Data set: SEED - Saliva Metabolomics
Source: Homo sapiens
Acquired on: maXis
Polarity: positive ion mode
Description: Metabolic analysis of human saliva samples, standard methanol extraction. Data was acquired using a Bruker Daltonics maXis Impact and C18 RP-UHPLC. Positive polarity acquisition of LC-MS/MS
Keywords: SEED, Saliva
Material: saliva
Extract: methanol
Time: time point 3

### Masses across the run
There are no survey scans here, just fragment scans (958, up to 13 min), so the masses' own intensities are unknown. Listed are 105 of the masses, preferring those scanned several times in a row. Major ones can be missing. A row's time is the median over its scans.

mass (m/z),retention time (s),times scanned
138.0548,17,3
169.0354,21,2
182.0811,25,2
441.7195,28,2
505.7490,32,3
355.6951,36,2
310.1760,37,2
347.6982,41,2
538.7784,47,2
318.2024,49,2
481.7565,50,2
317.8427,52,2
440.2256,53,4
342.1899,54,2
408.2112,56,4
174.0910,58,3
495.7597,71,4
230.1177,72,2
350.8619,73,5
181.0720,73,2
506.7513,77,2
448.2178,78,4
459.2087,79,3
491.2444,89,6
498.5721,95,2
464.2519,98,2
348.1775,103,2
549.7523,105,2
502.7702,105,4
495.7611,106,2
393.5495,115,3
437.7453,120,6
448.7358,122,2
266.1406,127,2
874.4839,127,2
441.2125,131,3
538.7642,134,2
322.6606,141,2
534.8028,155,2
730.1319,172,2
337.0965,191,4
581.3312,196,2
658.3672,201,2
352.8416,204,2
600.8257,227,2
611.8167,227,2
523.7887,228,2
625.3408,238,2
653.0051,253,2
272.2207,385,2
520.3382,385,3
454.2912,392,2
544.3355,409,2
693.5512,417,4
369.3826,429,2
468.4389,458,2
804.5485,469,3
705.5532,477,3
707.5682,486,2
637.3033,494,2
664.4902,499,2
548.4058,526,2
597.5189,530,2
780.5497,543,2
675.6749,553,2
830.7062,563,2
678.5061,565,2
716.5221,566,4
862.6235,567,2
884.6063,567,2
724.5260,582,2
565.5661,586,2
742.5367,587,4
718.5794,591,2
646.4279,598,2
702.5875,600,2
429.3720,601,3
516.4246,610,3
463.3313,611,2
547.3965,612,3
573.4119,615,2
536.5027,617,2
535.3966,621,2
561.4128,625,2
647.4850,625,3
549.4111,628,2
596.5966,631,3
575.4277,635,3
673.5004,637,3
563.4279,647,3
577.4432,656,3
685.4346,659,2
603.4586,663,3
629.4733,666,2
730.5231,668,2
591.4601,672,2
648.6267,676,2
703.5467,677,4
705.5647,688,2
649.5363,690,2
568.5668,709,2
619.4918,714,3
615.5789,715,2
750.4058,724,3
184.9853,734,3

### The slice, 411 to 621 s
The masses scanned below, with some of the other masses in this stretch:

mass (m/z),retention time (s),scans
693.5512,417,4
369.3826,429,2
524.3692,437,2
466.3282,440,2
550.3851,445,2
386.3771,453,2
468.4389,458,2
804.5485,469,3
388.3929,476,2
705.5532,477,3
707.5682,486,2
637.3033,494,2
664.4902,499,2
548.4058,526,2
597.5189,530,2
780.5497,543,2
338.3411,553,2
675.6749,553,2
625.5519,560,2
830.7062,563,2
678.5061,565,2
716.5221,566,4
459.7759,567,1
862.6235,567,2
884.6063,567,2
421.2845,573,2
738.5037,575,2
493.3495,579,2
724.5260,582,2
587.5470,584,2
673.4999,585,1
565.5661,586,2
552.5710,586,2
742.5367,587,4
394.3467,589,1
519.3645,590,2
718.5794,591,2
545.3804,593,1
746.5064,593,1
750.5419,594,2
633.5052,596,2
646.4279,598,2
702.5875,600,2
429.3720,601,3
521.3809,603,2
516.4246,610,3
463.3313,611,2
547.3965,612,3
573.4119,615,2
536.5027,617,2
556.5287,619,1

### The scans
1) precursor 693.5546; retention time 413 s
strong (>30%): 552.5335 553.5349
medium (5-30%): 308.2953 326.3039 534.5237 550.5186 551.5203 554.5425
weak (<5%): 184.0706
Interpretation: [M+H]+ of PE-Cer 35:0;O3, C37H77N2O7P.
Peak formulas, by exact mass:
- m/z 308.2953 C20H38NO+
- m/z 326.3039 C20H40NO2+
- m/z 534.5237 C35H68NO2+
- m/z 550.5186 C35H68NO3+
- m/z 552.5335 C35H70NO3+ loss of C2H8NO4P

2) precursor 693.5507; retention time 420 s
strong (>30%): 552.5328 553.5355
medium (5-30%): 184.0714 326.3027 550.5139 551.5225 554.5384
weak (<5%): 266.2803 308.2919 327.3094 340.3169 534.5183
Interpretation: Composition C37H78N2O7P+; not identified further. Class: Organic phosphoric acids and derivatives.
Peak formulas, by exact mass:
- m/z 326.3027 C20H40NO2+
- m/z 550.5139 C35H68NO3+
- m/z 552.5328 C35H70NO3+ loss of C2H8NO4P

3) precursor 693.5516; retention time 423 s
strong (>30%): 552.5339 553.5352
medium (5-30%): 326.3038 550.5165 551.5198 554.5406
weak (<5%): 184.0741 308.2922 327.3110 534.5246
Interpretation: [M+H]+ of PE-Cer 35:0;O3, C37H77N2O7P.
Peak formulas, by exact mass:
- m/z 308.2922 C20H38NO+
- m/z 326.3038 C20H40NO2+
- m/z 534.5246 C35H68NO2+
- m/z 550.5165 C35H68NO3+
- m/z 552.5339 C35H70NO3+ loss of C2H8NO4P

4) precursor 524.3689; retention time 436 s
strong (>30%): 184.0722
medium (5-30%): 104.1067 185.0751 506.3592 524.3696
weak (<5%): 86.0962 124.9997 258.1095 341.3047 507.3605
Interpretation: Lipid: LPC 18:0 (C26H54NO7P, [M+H]+).
Peak formulas, by exact mass:
- m/z 104.1067 C5H14NO+
- m/z 124.9997 C2H6O4P+
- m/z 184.0722 C5H15NO4P+
- m/z 341.3047 C21H41O3+ loss of C5H14NO4P
- m/z 506.3592 C26H53NO6P+ loss of H2O
- m/z 524.3696 precursor

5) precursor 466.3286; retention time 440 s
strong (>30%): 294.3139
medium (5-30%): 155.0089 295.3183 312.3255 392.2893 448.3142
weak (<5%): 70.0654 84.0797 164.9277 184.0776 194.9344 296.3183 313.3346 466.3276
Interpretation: C23H49NO6P+; most likely C23H48NO6P as [M+H]+. No structure assigned. Class: Glycerophospholipids.
Ranked candidates for C23H48NO6P [M+H]+:
- CCCCCCCCC=CCCCCCCCCNCCOP(=O)(O)OCC(O)CO (in silico), p=9%
- other, p=91%
Peak formulas, by exact mass:
- m/z 155.0089 C3H8O5P+
- m/z 294.3139 C20H40N+ loss of C3H9O6P
- m/z 312.3255 C20H42NO+ loss of C3H7O5P
- m/z 392.2893 C20H43NO4P+ loss of C3H6O2
- m/z 448.3142 C23H47NO5P+ loss of H2O
- m/z 466.3276 precursor

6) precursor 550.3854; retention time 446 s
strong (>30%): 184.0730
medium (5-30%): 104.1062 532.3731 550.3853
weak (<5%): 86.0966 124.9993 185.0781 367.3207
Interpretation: Lipid: LPC 20:1 (C28H56NO7P, [M+H]+). The chain is known only by its carbons and double bonds.
Peak formulas, by exact mass:
- m/z 86.0966 C5H12N+
- m/z 104.1062 C5H14NO+
- m/z 184.0730 C5H15NO4P+
- m/z 532.3731 C28H55NO6P+ loss of H2O
- m/z 550.3853 precursor

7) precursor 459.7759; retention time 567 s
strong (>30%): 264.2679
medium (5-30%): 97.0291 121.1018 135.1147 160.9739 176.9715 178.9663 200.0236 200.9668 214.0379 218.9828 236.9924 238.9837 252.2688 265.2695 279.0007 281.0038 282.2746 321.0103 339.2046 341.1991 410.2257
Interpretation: By mass alone: 121.1018 C9H13+, 97.0291 C5H5O2+.

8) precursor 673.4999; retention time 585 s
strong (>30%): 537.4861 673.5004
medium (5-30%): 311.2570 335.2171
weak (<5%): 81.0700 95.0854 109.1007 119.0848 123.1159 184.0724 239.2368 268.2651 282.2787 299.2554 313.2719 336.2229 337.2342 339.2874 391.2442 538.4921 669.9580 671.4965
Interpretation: Ranked ion formulas (unconfirmed): C39H70NaO7+, score 0.14.

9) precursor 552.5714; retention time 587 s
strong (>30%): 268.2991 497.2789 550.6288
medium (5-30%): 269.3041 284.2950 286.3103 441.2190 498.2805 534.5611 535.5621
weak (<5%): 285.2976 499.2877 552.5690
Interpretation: C36H74NO2+; most likely C36H73NO2 as [M+H]+. No structure assigned. Some main peaks are unassigned, so the spectrum may be mixed.

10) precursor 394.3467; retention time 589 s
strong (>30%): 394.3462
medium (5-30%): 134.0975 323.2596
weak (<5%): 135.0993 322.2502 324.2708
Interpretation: Composition C28H44N+; not identified further. This scan alone may not settle the call.

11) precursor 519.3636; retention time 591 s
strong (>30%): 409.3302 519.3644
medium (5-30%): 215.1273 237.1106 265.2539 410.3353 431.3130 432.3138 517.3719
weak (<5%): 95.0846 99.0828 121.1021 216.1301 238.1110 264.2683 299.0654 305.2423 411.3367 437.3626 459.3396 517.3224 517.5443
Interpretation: Ion formula probably C29H52NaO6+.
Peak formulas, by exact mass:
- m/z 95.0846 C7H11+
- m/z 215.1273 C11H19O4+
- m/z 237.1106 C13H17O4+
- m/z 305.2423 C18H34NaO2+
- m/z 437.3626 C27H49O4+ loss of C2H3NaO2
- m/z 519.3644 precursor

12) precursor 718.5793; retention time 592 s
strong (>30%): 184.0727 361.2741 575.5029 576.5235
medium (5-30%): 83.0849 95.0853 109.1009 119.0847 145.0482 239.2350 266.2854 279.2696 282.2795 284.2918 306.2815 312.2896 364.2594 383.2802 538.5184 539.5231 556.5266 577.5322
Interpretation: Losses from the precursor: C6H12O6 to 538.5184. By mass alone: 119.0847 C9H11+, 109.1009 C8H13+, 95.0853 C7H11+, 83.0849 C6H11+.

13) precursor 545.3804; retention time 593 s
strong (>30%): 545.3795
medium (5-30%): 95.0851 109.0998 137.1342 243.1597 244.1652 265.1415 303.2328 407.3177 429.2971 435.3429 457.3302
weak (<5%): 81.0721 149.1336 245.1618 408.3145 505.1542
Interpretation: Ion formula probably C31H54NaO6+.
Peak formulas, by exact mass:
- m/z 95.0851 C7H11+
- m/z 109.0998 C8H13+
- m/z 243.1597 C13H23O4+
- m/z 303.2328 C20H31O2+
- m/z 429.2971 C25H42NaO4+ loss of C6H12O2
- m/z 545.3795 precursor

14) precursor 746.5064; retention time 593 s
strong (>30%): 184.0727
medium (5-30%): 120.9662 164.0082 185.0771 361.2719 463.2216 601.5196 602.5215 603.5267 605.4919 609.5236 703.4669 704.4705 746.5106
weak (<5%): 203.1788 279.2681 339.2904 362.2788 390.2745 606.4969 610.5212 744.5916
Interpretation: Ion formula probably C41H74NNaO7P+.
Peak formulas, by exact mass:
- m/z 164.0082 C2H8NNaO4P+
- m/z 279.2681 C19H35O+
- m/z 463.2216 C23H37NaO6P+
- m/z 601.5196 C39H69O4+ loss of C2H5NNaO3P
- m/z 703.4669 C39H69NaO7P+ loss of C2H5N
- m/z 746.5106 precursor

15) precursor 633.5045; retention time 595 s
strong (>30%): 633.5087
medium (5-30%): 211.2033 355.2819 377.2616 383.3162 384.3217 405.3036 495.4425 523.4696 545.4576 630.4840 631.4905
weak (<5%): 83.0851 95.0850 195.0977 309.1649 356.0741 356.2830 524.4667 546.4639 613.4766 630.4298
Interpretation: Composition C37H70NaO6+; not identified further. Class: Glycerolipids.
Peak formulas, by exact mass:
- m/z 83.0851 C6H11+
- m/z 95.0850 C7H11+
- m/z 195.0977 C9H16NaO3+
- m/z 309.1649 C15H26NaO5+
- m/z 383.3162 C23H43O4+
- m/z 495.4425 C31H59O4+ loss of C6H11NaO2
- m/z 545.4576 C35H61O4+
- m/z 546.4639 C35H62O4+•
- m/z 633.5087 precursor

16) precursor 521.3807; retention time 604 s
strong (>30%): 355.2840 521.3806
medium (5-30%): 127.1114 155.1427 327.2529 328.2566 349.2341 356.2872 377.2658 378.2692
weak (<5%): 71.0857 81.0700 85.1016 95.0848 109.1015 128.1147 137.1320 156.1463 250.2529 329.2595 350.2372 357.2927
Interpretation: Ion formula probably C29H54NaO6+.
Peak formulas, by exact mass:
- m/z 95.0848 C7H11+
- m/z 109.1015 C8H13+
- m/z 127.1114 C8H15O+
- m/z 137.1320 C10H17+
- m/z 155.1427 C10H19O+
- m/z 327.2529 C19H35O4+ loss of C10H19NaO2
- m/z 349.2341 C19H34NaO4+ loss of C10H20O2
- m/z 355.2840 C21H39O4+ loss of C8H15NaO2
- m/z 377.2658 C21H38NaO4+ loss of C8H16O2
- m/z 521.3806 precursor

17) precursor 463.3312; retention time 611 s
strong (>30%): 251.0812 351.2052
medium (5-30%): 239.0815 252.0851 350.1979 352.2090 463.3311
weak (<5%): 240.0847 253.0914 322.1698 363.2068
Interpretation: Tentatively 1,4-bis(octylamino)anthracene-9,10-dione, CCCCCCCCNc1ccc(NCCCCCCCC)c2c1C(=O)c1ccccc1C2=O or a related isomer (C30H42N2O2, [M+H]+). Class: Anthracenes.
Ranked candidates for C30H42N2O2 [M+H]+:
- 1,4-bis(octylamino)anthracene-9,10-dione, CCCCCCCCNc1ccc(NCCCCCCCC)c2c1C(=O)c1ccccc1C2=O, p=26%
- 1,4-bis(2-ethylhexylamino)anthracene-9,10-dione, CCCCC(CC)CNc1ccc(NCC(CC)CCCC)c2c1C(=O)c1ccccc1C2=O, p=26%
- other, p=48%
Peak formulas, by exact mass:
- m/z 239.0815 C14H11N2O2+
- m/z 251.0812 C15H11N2O2+
- m/z 350.1979 C22H26N2O2+•
- m/z 351.2052 C22H27N2O2+ loss of C8H16
- m/z 463.3311 precursor

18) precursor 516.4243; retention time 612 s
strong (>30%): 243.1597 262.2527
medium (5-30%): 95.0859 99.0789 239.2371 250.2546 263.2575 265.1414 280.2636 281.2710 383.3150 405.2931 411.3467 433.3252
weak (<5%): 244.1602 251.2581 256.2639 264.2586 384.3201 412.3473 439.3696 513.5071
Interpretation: Ion formula probably C29H58NO6+.
Peak formulas, by exact mass:
- m/z 95.0859 C7H11+
- m/z 239.2371 C16H31O+
- m/z 243.1597 C13H23O4+
- m/z 262.2527 C18H32N+
- m/z 265.1414 C15H21O4+
- m/z 280.2636 C18H34NO+
- m/z 383.3150 C23H43O4+ loss of C6H15NO2
- m/z 411.3467 C25H47O4+ loss of C4H11NO2

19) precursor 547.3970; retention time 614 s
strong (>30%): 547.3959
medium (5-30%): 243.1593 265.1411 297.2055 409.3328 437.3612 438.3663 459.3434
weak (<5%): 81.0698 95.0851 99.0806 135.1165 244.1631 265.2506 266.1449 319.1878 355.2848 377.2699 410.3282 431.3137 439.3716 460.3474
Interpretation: Ion formula probably C31H56NaO6+.
Peak formulas, by exact mass:
- m/z 81.0698 C6H9+
- m/z 95.0851 C7H11+
- m/z 99.0806 C6H11O+
- m/z 135.1165 C10H15+
- m/z 243.1593 C13H23O4+
- m/z 297.2055 C17H29O4+
- m/z 319.1878 C17H28NaO4+
- m/z 355.2848 C21H39O4+ loss of C10H17NaO2
- m/z 377.2699 C23H37O4+
- m/z 431.3137 C25H44NaO4+ loss of C6H12O2
- m/z 547.3959 precursor

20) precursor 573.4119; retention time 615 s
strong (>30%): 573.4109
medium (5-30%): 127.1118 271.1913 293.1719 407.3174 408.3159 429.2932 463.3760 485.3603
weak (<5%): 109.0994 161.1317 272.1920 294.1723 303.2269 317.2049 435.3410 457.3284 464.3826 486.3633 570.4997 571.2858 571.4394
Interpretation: Ion formula probably C33H58NaO6+.
Peak formulas, by exact mass:
- m/z 127.1118 C8H15O+
- m/z 161.1317 C12H17+
- m/z 271.1913 C15H27O4+
- m/z 303.2269 C18H32NaO2+
- m/z 435.3410 C25H48NaO4+ loss of C8H10O2
- m/z 457.3284 C27H46NaO4+ loss of C6H12O2
- m/z 573.4109 precursor

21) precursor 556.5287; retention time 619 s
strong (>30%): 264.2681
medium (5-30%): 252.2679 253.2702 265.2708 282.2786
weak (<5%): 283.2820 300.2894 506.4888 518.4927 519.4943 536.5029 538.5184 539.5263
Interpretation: Tentatively the lipid Cer 34:0;O3 (C34H69NO4, [M+H]+).
Peak formulas, by exact mass:
- m/z 252.2679 C17H34N+
- m/z 264.2681 C18H34N+
- m/z 282.2786 C18H36NO+

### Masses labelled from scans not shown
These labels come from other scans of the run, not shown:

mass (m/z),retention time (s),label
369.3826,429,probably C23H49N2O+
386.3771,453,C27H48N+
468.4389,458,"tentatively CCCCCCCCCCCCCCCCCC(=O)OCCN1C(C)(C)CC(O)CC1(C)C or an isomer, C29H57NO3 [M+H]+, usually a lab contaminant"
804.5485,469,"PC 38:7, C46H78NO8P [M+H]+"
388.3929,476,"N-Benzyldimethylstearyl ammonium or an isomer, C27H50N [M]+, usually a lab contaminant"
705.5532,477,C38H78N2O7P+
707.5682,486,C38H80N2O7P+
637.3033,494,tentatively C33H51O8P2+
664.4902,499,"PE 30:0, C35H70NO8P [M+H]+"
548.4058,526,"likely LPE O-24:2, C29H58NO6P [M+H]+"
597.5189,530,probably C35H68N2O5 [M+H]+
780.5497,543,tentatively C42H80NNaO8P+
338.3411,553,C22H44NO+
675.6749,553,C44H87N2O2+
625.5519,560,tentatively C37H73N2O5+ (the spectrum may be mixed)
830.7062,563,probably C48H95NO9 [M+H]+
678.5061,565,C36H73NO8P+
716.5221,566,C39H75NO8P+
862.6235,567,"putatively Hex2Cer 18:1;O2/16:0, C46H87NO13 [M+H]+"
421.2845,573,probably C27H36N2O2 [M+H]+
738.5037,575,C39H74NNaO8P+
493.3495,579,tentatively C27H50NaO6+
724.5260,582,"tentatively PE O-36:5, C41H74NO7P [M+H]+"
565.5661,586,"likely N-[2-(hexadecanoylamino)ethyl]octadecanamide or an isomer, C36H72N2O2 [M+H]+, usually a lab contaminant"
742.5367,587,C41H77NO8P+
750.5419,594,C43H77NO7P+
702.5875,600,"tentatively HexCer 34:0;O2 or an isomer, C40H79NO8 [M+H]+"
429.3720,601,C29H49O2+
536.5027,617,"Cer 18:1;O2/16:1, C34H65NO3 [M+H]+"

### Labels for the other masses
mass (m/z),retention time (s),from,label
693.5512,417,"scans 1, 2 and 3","PE-Cer 35:0;O3, C37H77N2O7P [M+H]+"
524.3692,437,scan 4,"LPC 18:0, C26H54NO7P [M+H]+"
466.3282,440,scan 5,probably C23H48NO6P [M+H]+
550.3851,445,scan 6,"LPC 20:1, C28H56NO7P [M+H]+"
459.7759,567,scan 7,unknown
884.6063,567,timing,probably [M+Na]+ of the molecule that gives 862.6235 (putatively Hex2Cer 18:1;O2/16:0)
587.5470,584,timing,"probably [M+Na]+ of the molecule that gives 565.5661 (likely N-[2-(hexadecanoylamino)ethyl]octadecanamide or an isomer), usually a lab contaminant"
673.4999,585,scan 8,unknown
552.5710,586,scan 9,probably C36H73NO2 [M+H]+ (the spectrum may be mixed)
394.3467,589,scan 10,probably C28H44N+
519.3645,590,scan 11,tentatively C29H52NaO6+
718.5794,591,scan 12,unknown
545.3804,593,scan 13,tentatively C31H54NaO6+
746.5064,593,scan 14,tentatively C41H74NNaO7P+
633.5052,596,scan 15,C37H70NaO6+
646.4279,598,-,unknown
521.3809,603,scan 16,tentatively C29H54NaO6+
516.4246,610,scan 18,tentatively C29H58NO6+
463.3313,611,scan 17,"tentatively 1,4-bis(octylamino)anthracene-9,10-dione or an isomer, C30H42N2O2 [M+H]+, usually a lab contaminant"
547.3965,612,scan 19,tentatively C31H56NaO6+
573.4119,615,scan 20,tentatively C33H58NaO6+
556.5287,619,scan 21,"tentatively Cer 34:0;O3, C34H69NO4 [M+H]+"

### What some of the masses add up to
- At 567 s, 2 masses probably come from one molecule, putatively Hex2Cer 18:1;O2/16:0 (C46H87NO13): 862.6235 [M+H]+ and 884.6063 [M+Na]+.
- At 586 s, 2 masses probably come from one molecule, likely N-[2-(hexadecanoylamino)ethyl]octadecanamide or an isomer (C36H72N2O2), usually a lab contaminant: 565.5661 [M+H]+ and 587.5470 [M+Na]+.